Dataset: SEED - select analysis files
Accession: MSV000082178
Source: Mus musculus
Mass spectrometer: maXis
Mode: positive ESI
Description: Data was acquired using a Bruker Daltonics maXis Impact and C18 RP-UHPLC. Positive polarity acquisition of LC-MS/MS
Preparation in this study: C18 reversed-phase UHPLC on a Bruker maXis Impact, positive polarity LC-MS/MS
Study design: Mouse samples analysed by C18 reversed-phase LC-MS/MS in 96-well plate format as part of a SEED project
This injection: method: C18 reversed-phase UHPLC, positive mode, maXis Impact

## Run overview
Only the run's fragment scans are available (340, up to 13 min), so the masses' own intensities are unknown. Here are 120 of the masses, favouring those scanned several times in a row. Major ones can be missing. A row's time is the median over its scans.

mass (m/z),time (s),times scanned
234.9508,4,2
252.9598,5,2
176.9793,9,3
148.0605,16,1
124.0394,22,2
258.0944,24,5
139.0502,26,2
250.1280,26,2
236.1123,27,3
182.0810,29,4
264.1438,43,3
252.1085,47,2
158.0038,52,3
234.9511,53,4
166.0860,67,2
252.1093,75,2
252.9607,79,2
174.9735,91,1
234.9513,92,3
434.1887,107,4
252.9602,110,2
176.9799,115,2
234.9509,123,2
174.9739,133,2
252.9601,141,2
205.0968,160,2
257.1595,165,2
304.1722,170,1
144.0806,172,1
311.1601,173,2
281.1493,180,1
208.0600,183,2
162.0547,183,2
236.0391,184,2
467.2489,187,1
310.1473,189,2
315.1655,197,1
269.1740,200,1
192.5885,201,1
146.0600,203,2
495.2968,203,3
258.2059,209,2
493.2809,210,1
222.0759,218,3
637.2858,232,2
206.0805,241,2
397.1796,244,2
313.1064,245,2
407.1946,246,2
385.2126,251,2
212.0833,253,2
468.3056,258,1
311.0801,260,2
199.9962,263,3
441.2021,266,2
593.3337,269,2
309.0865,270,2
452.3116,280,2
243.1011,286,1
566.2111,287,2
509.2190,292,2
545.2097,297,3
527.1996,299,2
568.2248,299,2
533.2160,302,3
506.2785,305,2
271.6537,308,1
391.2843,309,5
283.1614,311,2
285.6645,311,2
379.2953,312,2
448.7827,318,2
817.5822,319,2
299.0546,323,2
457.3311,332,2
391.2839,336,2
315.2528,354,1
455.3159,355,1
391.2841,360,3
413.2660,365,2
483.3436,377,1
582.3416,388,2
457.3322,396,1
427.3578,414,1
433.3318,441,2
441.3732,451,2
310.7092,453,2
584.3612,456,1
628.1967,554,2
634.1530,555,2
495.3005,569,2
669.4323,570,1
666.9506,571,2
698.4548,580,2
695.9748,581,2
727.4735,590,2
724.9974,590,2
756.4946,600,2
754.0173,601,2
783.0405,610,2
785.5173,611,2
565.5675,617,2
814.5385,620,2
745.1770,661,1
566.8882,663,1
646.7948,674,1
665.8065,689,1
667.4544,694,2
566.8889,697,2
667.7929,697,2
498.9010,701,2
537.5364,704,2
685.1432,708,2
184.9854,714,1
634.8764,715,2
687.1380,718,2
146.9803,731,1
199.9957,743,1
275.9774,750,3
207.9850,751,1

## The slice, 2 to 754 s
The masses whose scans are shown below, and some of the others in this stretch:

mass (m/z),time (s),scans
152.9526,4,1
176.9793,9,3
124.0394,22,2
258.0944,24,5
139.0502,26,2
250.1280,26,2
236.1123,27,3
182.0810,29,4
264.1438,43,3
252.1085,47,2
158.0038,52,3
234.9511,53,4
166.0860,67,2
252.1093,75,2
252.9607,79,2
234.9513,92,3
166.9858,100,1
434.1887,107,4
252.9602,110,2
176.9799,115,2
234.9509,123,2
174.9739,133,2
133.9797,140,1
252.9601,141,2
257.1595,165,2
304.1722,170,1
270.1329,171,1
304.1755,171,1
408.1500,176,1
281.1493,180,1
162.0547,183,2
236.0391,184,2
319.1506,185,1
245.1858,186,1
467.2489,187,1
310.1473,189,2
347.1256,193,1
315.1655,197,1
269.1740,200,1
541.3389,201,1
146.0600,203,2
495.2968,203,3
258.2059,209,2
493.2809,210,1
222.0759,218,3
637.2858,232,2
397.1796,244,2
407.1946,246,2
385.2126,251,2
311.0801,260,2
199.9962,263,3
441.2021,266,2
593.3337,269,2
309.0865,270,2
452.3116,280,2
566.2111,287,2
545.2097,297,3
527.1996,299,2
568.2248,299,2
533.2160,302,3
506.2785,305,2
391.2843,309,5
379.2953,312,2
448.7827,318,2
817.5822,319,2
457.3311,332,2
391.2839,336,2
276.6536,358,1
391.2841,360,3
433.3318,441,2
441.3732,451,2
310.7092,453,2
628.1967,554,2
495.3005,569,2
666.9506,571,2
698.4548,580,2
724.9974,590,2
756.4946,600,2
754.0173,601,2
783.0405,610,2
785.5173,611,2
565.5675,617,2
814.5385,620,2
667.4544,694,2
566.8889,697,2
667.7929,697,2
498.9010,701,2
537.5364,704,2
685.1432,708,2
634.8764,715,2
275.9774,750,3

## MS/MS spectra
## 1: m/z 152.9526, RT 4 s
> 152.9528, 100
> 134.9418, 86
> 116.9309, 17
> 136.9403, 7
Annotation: Reads as inorganic or metal-containing ion. Confidence 0.80.

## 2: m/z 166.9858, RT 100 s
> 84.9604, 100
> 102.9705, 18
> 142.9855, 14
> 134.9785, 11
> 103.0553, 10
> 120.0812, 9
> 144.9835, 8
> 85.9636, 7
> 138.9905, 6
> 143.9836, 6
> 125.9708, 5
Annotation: Reads as inorganic or metal-containing ion. Confidence 0.65.

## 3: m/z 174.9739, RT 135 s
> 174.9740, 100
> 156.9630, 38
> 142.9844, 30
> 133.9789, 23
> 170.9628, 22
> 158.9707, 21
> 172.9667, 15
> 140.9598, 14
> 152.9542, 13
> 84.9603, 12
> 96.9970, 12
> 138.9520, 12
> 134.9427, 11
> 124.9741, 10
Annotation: Reads as inorganic or metal-containing ion. Confidence 0.80.

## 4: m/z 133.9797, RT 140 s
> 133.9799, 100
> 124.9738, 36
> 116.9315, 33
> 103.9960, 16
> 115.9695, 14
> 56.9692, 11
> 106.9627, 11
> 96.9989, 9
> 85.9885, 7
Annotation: Reads as inorganic or metal-containing ion. Confidence 0.80.

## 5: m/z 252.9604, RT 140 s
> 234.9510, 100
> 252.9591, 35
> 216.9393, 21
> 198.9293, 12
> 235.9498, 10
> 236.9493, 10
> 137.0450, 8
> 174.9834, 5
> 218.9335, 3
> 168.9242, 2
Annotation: Reads as inorganic or metal-containing ion. Confidence 0.80.

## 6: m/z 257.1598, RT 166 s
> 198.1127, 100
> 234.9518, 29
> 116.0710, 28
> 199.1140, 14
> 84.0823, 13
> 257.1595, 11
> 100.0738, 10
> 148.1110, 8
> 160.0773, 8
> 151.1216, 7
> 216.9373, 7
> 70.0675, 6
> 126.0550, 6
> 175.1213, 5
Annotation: Low-mass fragments fit 126.0550 C6H8NO2+, 116.0710 C5H10NO2+. No formula scored well. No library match.

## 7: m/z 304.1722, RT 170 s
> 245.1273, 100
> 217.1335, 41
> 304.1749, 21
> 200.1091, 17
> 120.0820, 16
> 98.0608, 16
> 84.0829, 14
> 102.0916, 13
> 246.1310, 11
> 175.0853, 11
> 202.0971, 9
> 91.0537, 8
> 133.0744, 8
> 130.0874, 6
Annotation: Low-mass fragments fit 102.0916 C5H12NO+, 98.0608 C5H8NO+, 91.0537 C7H7+. No formula scored well. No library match.

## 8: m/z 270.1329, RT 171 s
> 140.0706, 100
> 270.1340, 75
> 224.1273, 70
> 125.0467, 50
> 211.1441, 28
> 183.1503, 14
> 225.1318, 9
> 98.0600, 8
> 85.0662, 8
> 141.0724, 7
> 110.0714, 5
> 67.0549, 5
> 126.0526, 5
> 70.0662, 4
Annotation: Ion formula probably C13H20NO5+. Confidence 0.53.
Annotated peaks:
270.1340: C13H20NO5+ (precursor)
224.1273: C12H18NO3+ (loss of CH2O2)
140.0706: C7H10NO2+
125.0467: C6H7NO2+•
98.0600: C5H8NO+
67.0549: C5H7+

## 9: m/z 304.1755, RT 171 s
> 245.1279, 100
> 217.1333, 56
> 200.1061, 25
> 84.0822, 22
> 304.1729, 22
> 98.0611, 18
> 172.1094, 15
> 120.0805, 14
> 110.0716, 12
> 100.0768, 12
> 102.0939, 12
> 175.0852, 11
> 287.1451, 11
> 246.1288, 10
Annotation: [M+H]+ of C15H21N5O2; a weak lead is N=C(N)NCCCC1NC(=O)C(Cc2ccccc2)NC1=O or something close to it. Confidence 0.64. Likely class: Carboxylic acids and derivatives. A better scan would help confirm this.
Annotated peaks:
245.1279: C14H17N2O2+ (loss of CH5N3)
217.1333: C13H17N2O+ (loss of C2H5N3O)
175.0852: C8H9N5+•
120.0805: C8H10N+
110.0716: C5H8N3+
98.0611: C5H8NO+

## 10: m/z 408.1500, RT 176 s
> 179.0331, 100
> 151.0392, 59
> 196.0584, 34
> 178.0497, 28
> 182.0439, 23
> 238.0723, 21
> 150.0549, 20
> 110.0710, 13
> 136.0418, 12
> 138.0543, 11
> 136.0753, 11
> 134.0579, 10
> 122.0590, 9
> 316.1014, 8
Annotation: Ion C16H26NO11+, likely [M+H]+ of C16H25NO11; structure open. Confidence 0.83.
Annotated peaks:
316.1014: C13H18NO8+ (loss of C3H8O3)
182.0439: C8H8NO4+
179.0331: C9H7O4+
178.0497: C9H8NO3+
151.0392: C8H7O3+
150.0549: C8H8NO2+
138.0543: C7H8NO2+
136.0753: C8H10NO+
Structure candidates for C16H25NO11 [M+H]+, most likely first:
0.07 COC1(C(=O)O)CC(O)C(NC(C)=O)C(C(OC(C)=O)C(O)COC(C)=O)O1 (in silico)
0.03 COC1(C(=O)O)CC(OC(C)=O)C(NC(C)=O)C(C(O)C(O)COC(C)=O)O1
0.90 none of these

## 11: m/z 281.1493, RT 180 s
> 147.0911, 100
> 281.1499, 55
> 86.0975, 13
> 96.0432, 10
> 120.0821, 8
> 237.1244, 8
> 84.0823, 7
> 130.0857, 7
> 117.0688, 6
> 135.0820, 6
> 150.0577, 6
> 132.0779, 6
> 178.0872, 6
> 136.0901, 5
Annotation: [M+H]+ of C14H20N2O4; a weak lead is Tyrosyl-Valine, CC(C)C(NC(=O)C(N)Cc1ccc(O)cc1)C(=O)O or something close to it. Confidence 0.56. Likely class: Carboxylic acids and derivatives. A better scan would help confirm this.
Annotated peaks:
281.1499: C14H21N2O4+ (precursor)
237.1244: C12H17N2O3+ (loss of C2H4O)
178.0872: C10H12NO2+
147.0911: C9H11N2+
130.0857: C6H12NO2+

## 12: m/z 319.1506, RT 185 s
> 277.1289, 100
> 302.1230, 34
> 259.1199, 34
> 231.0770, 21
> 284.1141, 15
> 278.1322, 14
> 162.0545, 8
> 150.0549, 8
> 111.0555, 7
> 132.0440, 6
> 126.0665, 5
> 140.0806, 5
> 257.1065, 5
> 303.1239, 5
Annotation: Ion formula probably C14H19N6O3+. Confidence 0.77.
Annotated peaks:
284.1141: C14H14N5O2+ (loss of H2O + NH3)
277.1289: C13H17N4O3+ (loss of CH2N2)
259.1199: C13H15N4O2+ (loss of CH4N2O)
231.0770: C12H11N2O3+ (loss of C2H8N4)
162.0545: C9H8NO2+
150.0549: C8H8NO2+
132.0440: C8H6NO+
126.0665: C5H8N3O+
111.0555: C5H7N2O+

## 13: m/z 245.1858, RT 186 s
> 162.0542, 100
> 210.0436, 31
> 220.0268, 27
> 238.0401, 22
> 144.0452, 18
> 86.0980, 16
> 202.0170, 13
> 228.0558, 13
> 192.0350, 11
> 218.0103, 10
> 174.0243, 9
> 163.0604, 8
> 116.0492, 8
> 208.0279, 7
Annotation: Composition C12H25N2O3+; not identified further. A better scan would help confirm this. Some main peaks are unassigned, so the spectrum may be mixed.

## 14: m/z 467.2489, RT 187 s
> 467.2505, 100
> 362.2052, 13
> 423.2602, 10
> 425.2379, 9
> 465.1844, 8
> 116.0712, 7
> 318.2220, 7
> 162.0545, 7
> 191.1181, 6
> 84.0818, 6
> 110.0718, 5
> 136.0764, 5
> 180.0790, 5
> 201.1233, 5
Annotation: Ion formula probably C22H35N4O7+. A better scan would help confirm this. Confidence 0.70.
Annotated peaks:
467.2505: C22H35N4O7+ (precursor)
425.2379: C20H33N4O6+ (loss of C2H2O)
423.2602: C21H35N4O5+ (loss of CO2)
201.1233: C9H17N2O3+
191.1181: C11H15N2O+
180.0790: C10H12O3+•
162.0545: C9H8NO2+
136.0764: C8H10NO+
116.0712: C5H10NO2+
110.0718: C5H8N3+
84.0818: C5H10N+

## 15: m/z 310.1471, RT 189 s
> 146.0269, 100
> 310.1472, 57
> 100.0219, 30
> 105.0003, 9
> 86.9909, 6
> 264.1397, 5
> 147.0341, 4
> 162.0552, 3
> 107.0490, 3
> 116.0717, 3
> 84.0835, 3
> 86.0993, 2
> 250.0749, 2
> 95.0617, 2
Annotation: Ion formula probably C16H24NO3S+. A better scan would help confirm this. Confidence 0.73.
Annotated peaks:
310.1472: C16H24NO3S+ (precursor)
146.0269: C5H8NO2S+
105.0003: C3H5O2S+
100.0219: C4H6NS+
86.9909: C3H3OS+
Structure candidates for C16H23NO3S [M+H]+, most likely first:
0.21 CCC(C)(C)c1ccc(OCC2NC(C(=O)O)CS2)cc1
0.04 Cc1ccc(C(C)(C)C)c(OCC2NC(C(=O)O)CS2)c1
0.75 none of these

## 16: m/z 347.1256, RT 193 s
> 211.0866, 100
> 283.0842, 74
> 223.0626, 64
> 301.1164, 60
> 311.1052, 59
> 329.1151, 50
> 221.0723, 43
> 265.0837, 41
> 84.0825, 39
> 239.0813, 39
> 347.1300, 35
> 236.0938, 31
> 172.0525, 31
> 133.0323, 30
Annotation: Mass differences fit H2O to 329.1151, 2 H2O to 311.1052. No formula scored well. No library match.

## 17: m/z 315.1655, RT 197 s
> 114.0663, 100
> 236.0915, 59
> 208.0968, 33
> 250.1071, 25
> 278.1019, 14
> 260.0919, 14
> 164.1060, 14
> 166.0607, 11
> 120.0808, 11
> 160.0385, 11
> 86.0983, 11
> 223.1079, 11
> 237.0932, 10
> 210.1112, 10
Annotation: Low-mass fragments fit 120.0808 C8H10N+, 114.0663 C4H8N3O+. No formula scored well. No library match.

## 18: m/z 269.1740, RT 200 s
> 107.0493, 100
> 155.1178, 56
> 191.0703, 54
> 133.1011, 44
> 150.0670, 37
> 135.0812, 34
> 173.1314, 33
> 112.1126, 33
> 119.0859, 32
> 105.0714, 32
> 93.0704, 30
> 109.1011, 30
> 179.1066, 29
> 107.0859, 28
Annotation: Ion C15H25O4+, likely [M+H]+ of C15H24O4; structure open. Confidence 0.85.
Annotated peaks:
179.1066: C11H15O2+ (loss of C4H10O2)
150.0670: C9H10O2+•
135.0812: C9H11O+
133.1011: C10H13+
119.0859: C9H11+
109.1011: C8H13+
107.0859: C8H11+
107.0493: C7H7O+
93.0704: C7H9+
Structure candidates for C15H24O4 [M+H]+, most likely first:
0.15 Deoxydihydro-artemisinin, CC1CCC2C(C)C(O)OC3OC4(C)CCC1C32O4
0.05 CC1CCC2C(C)COC3OC4(C)CCC1C32OO4
0.80 none of these

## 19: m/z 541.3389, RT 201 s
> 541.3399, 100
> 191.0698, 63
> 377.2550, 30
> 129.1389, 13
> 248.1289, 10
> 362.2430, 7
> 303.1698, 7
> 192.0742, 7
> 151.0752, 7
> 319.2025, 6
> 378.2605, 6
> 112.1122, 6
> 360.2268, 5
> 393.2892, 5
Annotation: Ion C30H45N4O5+, likely [M+H]+ of C30H44N4O5; structure open. Confidence 0.87.
Annotated peaks:
541.3399: C30H45N4O5+ (precursor)
393.2892: C26H37N2O+
377.2550: C20H33N4O3+
362.2430: C20H32N3O3+
360.2268: C20H30N3O3+
319.2025: C18H27N2O3+
303.1698: C17H23N2O3+
248.1289: C14H18NO3+
191.0698: C11H11O3+
151.0752: C9H11O2+
129.1389: C7H17N2+
112.1122: C7H14N+

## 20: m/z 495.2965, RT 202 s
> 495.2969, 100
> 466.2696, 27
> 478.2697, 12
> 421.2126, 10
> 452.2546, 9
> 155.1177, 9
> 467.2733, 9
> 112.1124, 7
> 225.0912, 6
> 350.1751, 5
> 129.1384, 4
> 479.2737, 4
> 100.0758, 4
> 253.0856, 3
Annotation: Ion C28H39N4O4+, likely [M+H]+ of C28H38N4O4; structure open. Confidence 0.77. Likely class: Macrolactams.
Annotated peaks:
495.2969: C28H39N4O4+ (precursor)
478.2697: C28H36N3O4+ (loss of NH3)
466.2696: C27H36N3O4+ (loss of CH3N)
452.2546: C26H34N3O4+ (loss of C2H5N)
421.2126: C25H29N2O4+ (loss of C3H10N2)
350.1751: C22H24NO3+
253.0856: C16H13O3+
225.0912: C15H13O2+
155.1177: C8H15N2O+
129.1384: C7H17N2+
112.1124: C7H14N+
100.0758: C5H10NO+
Structure candidates for C28H38N4O4 [M+H]+, most likely first:
0.17 O=C1CC2NCCCNCCCCN(CCCN1)C(=O)CCc1ccc(O)c(c1)Oc1ccc2cc1 (in silico)
0.83 none of these

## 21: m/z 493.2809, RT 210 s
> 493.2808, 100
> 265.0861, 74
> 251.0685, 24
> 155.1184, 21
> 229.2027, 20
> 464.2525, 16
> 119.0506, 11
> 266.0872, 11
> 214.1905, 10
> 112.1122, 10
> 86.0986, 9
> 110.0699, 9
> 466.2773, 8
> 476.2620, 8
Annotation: [M+H]+ of C28H36N4O4; a weak lead is O=C1C2c3cc(ccc3OC2c2ccc(O)cc2)C2CC(O)=NCCCN1CCCCNCCCN2 or something close to it. Confidence 0.51.
Annotated peaks:
493.2808: C28H37N4O4+ (precursor)
464.2525: C27H34N3O4+ (loss of CH3N)
265.0861: C17H13O3+
251.0685: C14H9N3O2+•
229.2027: C11H25N4O+
214.1905: C11H24N3O+
155.1184: C8H15N2O+
112.1122: C7H14N+
Structure candidates for C28H36N4O4 [M+H]+, most likely first:
0.35 O=C1C2c3cc(ccc3OC2c2ccc(O)cc2)C2CC(O)=NCCCN1CCCCNCCCN2
0.12 O=C1CC2NCCCNCCCCN(CCCN1)C(=O)C=Cc1ccc(O)c(c1)Oc1ccc2cc1
0.11 O=C1CC2NCCCNCCCCN(CCCN1)C(=O)C1c3c(cccc32)OC1c1ccc(O)cc1
0.06 O=C1CC2NCCCCNCCCN(CCCN1)C(=O)C1c3cc2ccc3OC1c1ccc(O)cc1
0.36 none of these

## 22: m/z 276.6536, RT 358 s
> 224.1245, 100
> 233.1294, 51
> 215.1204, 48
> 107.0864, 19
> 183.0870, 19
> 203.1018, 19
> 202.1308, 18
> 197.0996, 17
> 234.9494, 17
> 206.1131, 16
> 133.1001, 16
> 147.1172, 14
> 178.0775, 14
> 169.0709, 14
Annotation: No formula scored well. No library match.

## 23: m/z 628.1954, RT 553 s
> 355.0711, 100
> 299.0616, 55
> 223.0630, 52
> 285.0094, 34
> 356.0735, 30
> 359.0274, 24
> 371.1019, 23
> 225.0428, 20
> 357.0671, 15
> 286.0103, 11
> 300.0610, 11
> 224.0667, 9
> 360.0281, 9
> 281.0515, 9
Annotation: Reads as siloxane background ion. Confidence 0.95.

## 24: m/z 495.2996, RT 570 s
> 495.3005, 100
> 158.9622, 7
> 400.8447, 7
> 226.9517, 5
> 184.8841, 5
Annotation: Composition C29H45NaO3P+; not identified further. This ion alone may not settle the call.

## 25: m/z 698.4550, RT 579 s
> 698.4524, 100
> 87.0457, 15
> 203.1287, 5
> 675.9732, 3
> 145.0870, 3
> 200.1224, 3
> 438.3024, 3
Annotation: Reads as siloxane background ion. A better scan would help confirm this. Confidence 0.93.

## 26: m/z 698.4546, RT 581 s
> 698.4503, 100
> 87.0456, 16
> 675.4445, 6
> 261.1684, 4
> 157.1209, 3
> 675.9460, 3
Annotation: Reads as siloxane background ion. A better scan would help confirm this. Confidence 0.93.

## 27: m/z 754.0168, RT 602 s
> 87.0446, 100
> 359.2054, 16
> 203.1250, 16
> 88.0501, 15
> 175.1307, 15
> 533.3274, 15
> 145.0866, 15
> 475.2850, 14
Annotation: Low-mass fragments fit 145.0866 C7H13O3+, 87.0446 C4H7O2+. No formula scored well. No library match.

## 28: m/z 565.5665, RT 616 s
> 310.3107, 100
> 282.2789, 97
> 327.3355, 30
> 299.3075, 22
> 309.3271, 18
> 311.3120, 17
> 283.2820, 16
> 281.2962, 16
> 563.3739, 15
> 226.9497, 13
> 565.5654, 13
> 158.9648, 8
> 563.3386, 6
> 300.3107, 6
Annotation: Likely N-[2-(hexadecanoylamino)ethyl]octadecanamide, CCCCCCCCCCCCCCCCCC(=O)NCCNC(=O)CCCCCCCCCCCCCCC or a close isomer (C36H72N2O2, [M+H]+). Confidence 0.73. Likely class: Fatty Acyls. A better scan would help confirm this.
Annotated peaks:
565.5654: C36H73N2O2+ (precursor)
310.3107: C20H40NO+
309.3271: C20H41N2+
282.2789: C18H36NO+
281.2962: C18H37N2+

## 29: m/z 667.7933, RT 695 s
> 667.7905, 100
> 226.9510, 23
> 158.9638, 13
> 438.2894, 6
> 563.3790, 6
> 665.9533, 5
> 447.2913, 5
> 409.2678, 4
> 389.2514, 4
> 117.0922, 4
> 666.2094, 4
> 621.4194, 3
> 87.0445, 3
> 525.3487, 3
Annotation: Reads as inorganic or metal-containing ion. A better scan would help confirm this. Confidence 0.77.

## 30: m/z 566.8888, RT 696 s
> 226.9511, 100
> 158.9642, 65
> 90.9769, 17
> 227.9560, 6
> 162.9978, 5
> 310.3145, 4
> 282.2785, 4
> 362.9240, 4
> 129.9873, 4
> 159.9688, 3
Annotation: Reads as salt cluster ion. Confidence 0.80.

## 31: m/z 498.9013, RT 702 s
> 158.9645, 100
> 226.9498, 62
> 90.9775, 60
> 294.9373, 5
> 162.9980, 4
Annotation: Reads as salt cluster ion. Confidence 0.96.

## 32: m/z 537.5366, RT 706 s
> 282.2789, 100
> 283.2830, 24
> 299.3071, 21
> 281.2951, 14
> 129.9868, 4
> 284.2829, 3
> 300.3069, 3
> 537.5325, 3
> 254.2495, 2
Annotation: [M+H]+ of C34H68N2O2; a weak lead is N-[2-(hexadecanoylamino)ethyl]hexadecanamide, CCCCCCCCCCCCCCCC(=O)NCCNC(=O)CCCCCCCCCCCCCCC or something close to it. Confidence 0.68.
Annotated peaks:
537.5325: C34H69N2O2+ (precursor)
299.3071: C18H39N2O+
282.2789: C18H36NO+
281.2951: C18H37N2+

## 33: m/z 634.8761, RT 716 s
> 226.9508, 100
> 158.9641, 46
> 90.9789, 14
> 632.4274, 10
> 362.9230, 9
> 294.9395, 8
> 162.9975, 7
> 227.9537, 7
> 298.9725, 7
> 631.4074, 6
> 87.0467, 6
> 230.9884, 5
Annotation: Reads as salt cluster ion. Confidence 0.80.

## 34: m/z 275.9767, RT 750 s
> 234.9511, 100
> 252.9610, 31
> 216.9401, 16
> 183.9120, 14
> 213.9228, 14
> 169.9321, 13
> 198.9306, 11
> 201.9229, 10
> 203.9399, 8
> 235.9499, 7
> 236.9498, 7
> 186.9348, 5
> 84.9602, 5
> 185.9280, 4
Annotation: Reads as inorganic or metal-containing ion. Confidence 0.80.

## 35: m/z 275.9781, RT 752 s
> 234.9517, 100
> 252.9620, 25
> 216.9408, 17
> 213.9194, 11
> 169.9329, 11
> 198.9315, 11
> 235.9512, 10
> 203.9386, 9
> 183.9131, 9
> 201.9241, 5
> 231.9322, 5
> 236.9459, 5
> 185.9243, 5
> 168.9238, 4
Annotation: Reads as inorganic or metal-containing ion. Confidence 0.80.

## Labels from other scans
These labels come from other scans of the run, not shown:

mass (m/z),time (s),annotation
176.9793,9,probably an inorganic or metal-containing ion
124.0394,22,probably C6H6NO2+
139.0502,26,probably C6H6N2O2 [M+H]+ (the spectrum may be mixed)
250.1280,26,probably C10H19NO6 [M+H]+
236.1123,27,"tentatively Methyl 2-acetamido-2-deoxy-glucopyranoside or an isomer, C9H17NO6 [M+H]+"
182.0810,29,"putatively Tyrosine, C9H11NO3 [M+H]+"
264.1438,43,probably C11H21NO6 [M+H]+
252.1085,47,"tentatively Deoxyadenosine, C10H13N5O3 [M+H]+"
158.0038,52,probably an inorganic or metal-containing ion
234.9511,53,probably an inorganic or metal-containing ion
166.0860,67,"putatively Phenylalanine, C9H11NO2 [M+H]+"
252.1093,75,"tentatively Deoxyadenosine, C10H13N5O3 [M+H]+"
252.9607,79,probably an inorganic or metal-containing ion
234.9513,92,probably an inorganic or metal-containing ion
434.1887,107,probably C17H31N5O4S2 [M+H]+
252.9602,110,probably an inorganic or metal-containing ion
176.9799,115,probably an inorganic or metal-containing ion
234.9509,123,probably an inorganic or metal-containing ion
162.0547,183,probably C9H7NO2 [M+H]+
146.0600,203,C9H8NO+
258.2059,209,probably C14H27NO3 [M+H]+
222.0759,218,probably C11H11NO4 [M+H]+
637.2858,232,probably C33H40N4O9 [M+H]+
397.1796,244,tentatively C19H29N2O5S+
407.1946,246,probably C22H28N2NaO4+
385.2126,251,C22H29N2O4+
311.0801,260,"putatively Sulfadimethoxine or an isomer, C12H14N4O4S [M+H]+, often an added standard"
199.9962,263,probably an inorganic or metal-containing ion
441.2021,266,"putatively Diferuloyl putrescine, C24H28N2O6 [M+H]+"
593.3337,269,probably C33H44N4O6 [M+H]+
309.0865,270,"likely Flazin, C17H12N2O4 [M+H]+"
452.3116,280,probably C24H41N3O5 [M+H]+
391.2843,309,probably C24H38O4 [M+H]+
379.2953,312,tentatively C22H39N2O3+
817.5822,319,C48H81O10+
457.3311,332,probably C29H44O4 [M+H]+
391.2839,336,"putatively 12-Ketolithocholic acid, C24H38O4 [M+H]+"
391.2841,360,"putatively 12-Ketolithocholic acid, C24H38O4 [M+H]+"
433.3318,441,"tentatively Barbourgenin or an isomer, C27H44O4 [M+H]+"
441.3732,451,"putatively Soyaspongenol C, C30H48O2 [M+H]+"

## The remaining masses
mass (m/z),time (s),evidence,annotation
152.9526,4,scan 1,probably an inorganic or metal-containing ion
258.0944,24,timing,probably [M+Na]+ of the molecule that gives 236.1123 (tentatively Methyl 2-acetamido-2-deoxy-glucopyranoside or an isomer)
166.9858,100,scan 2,probably an inorganic or metal-containing ion
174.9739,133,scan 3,probably an inorganic or metal-containing ion
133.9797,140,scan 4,probably an inorganic or metal-containing ion
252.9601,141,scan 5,probably an inorganic or metal-containing ion
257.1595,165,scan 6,no label
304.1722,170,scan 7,no label
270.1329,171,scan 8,tentatively C13H20NO5+
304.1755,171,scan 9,"tentatively N=C(N)NCCCC1NC(=O)C(Cc2ccccc2)NC1=O or an isomer, C15H21N5O2 [M+H]+"
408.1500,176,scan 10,probably C16H25NO11 [M+H]+
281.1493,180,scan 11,"tentatively Tyrosyl-Valine or an isomer, C14H20N2O4 [M+H]+"
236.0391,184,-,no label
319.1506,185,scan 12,tentatively C14H19N6O3+
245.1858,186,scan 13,probably C12H25N2O3+ (the spectrum may be mixed)
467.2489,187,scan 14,tentatively C22H35N4O7+
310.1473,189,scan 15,tentatively C16H24NO3S+
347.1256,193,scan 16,no label
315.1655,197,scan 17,no label
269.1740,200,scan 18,probably C15H24O4 [M+H]+
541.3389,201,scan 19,probably C30H44N4O5 [M+H]+
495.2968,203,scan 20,probably C28H38N4O4 [M+H]+
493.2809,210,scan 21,"tentatively O=C1C2c3cc(ccc3OC2c2ccc(O)cc2)C2CC(O)=NCCCN1CCCCNCCCN2 or an isomer, C28H36N4O4 [M+H]+"
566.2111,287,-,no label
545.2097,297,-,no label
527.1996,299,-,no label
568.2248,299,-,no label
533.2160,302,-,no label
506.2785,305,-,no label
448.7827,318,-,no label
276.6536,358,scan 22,no label
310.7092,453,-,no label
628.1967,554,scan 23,probably a siloxane background ion
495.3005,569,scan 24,probably C29H45NaO3P+
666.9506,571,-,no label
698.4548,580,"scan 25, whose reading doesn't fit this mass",no label
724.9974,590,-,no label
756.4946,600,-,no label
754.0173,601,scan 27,no label
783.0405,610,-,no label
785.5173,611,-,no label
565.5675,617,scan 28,"likely N-[2-(hexadecanoylamino)ethyl]octadecanamide or an isomer, C36H72N2O2 [M+H]+, usually a lab contaminant"
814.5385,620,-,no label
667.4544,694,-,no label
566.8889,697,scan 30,probably a salt cluster ion
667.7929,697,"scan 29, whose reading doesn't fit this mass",no label
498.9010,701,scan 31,probably a salt cluster ion
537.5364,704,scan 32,"tentatively N-[2-(hexadecanoylamino)ethyl]hexadecanamide or an isomer, C34H68N2O2 [M+H]+, usually a lab contaminant"
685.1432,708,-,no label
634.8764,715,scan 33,probably a salt cluster ion
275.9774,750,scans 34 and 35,probably an inorganic or metal-containing ion

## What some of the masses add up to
- At 27 s, 2 masses probably come from one molecule, tentatively Methyl 2-acetamido-2-deoxy-glucopyranoside or an isomer (C9H17NO6): 236.1123 [M+H]+ and 258.0944 [M+Na]+.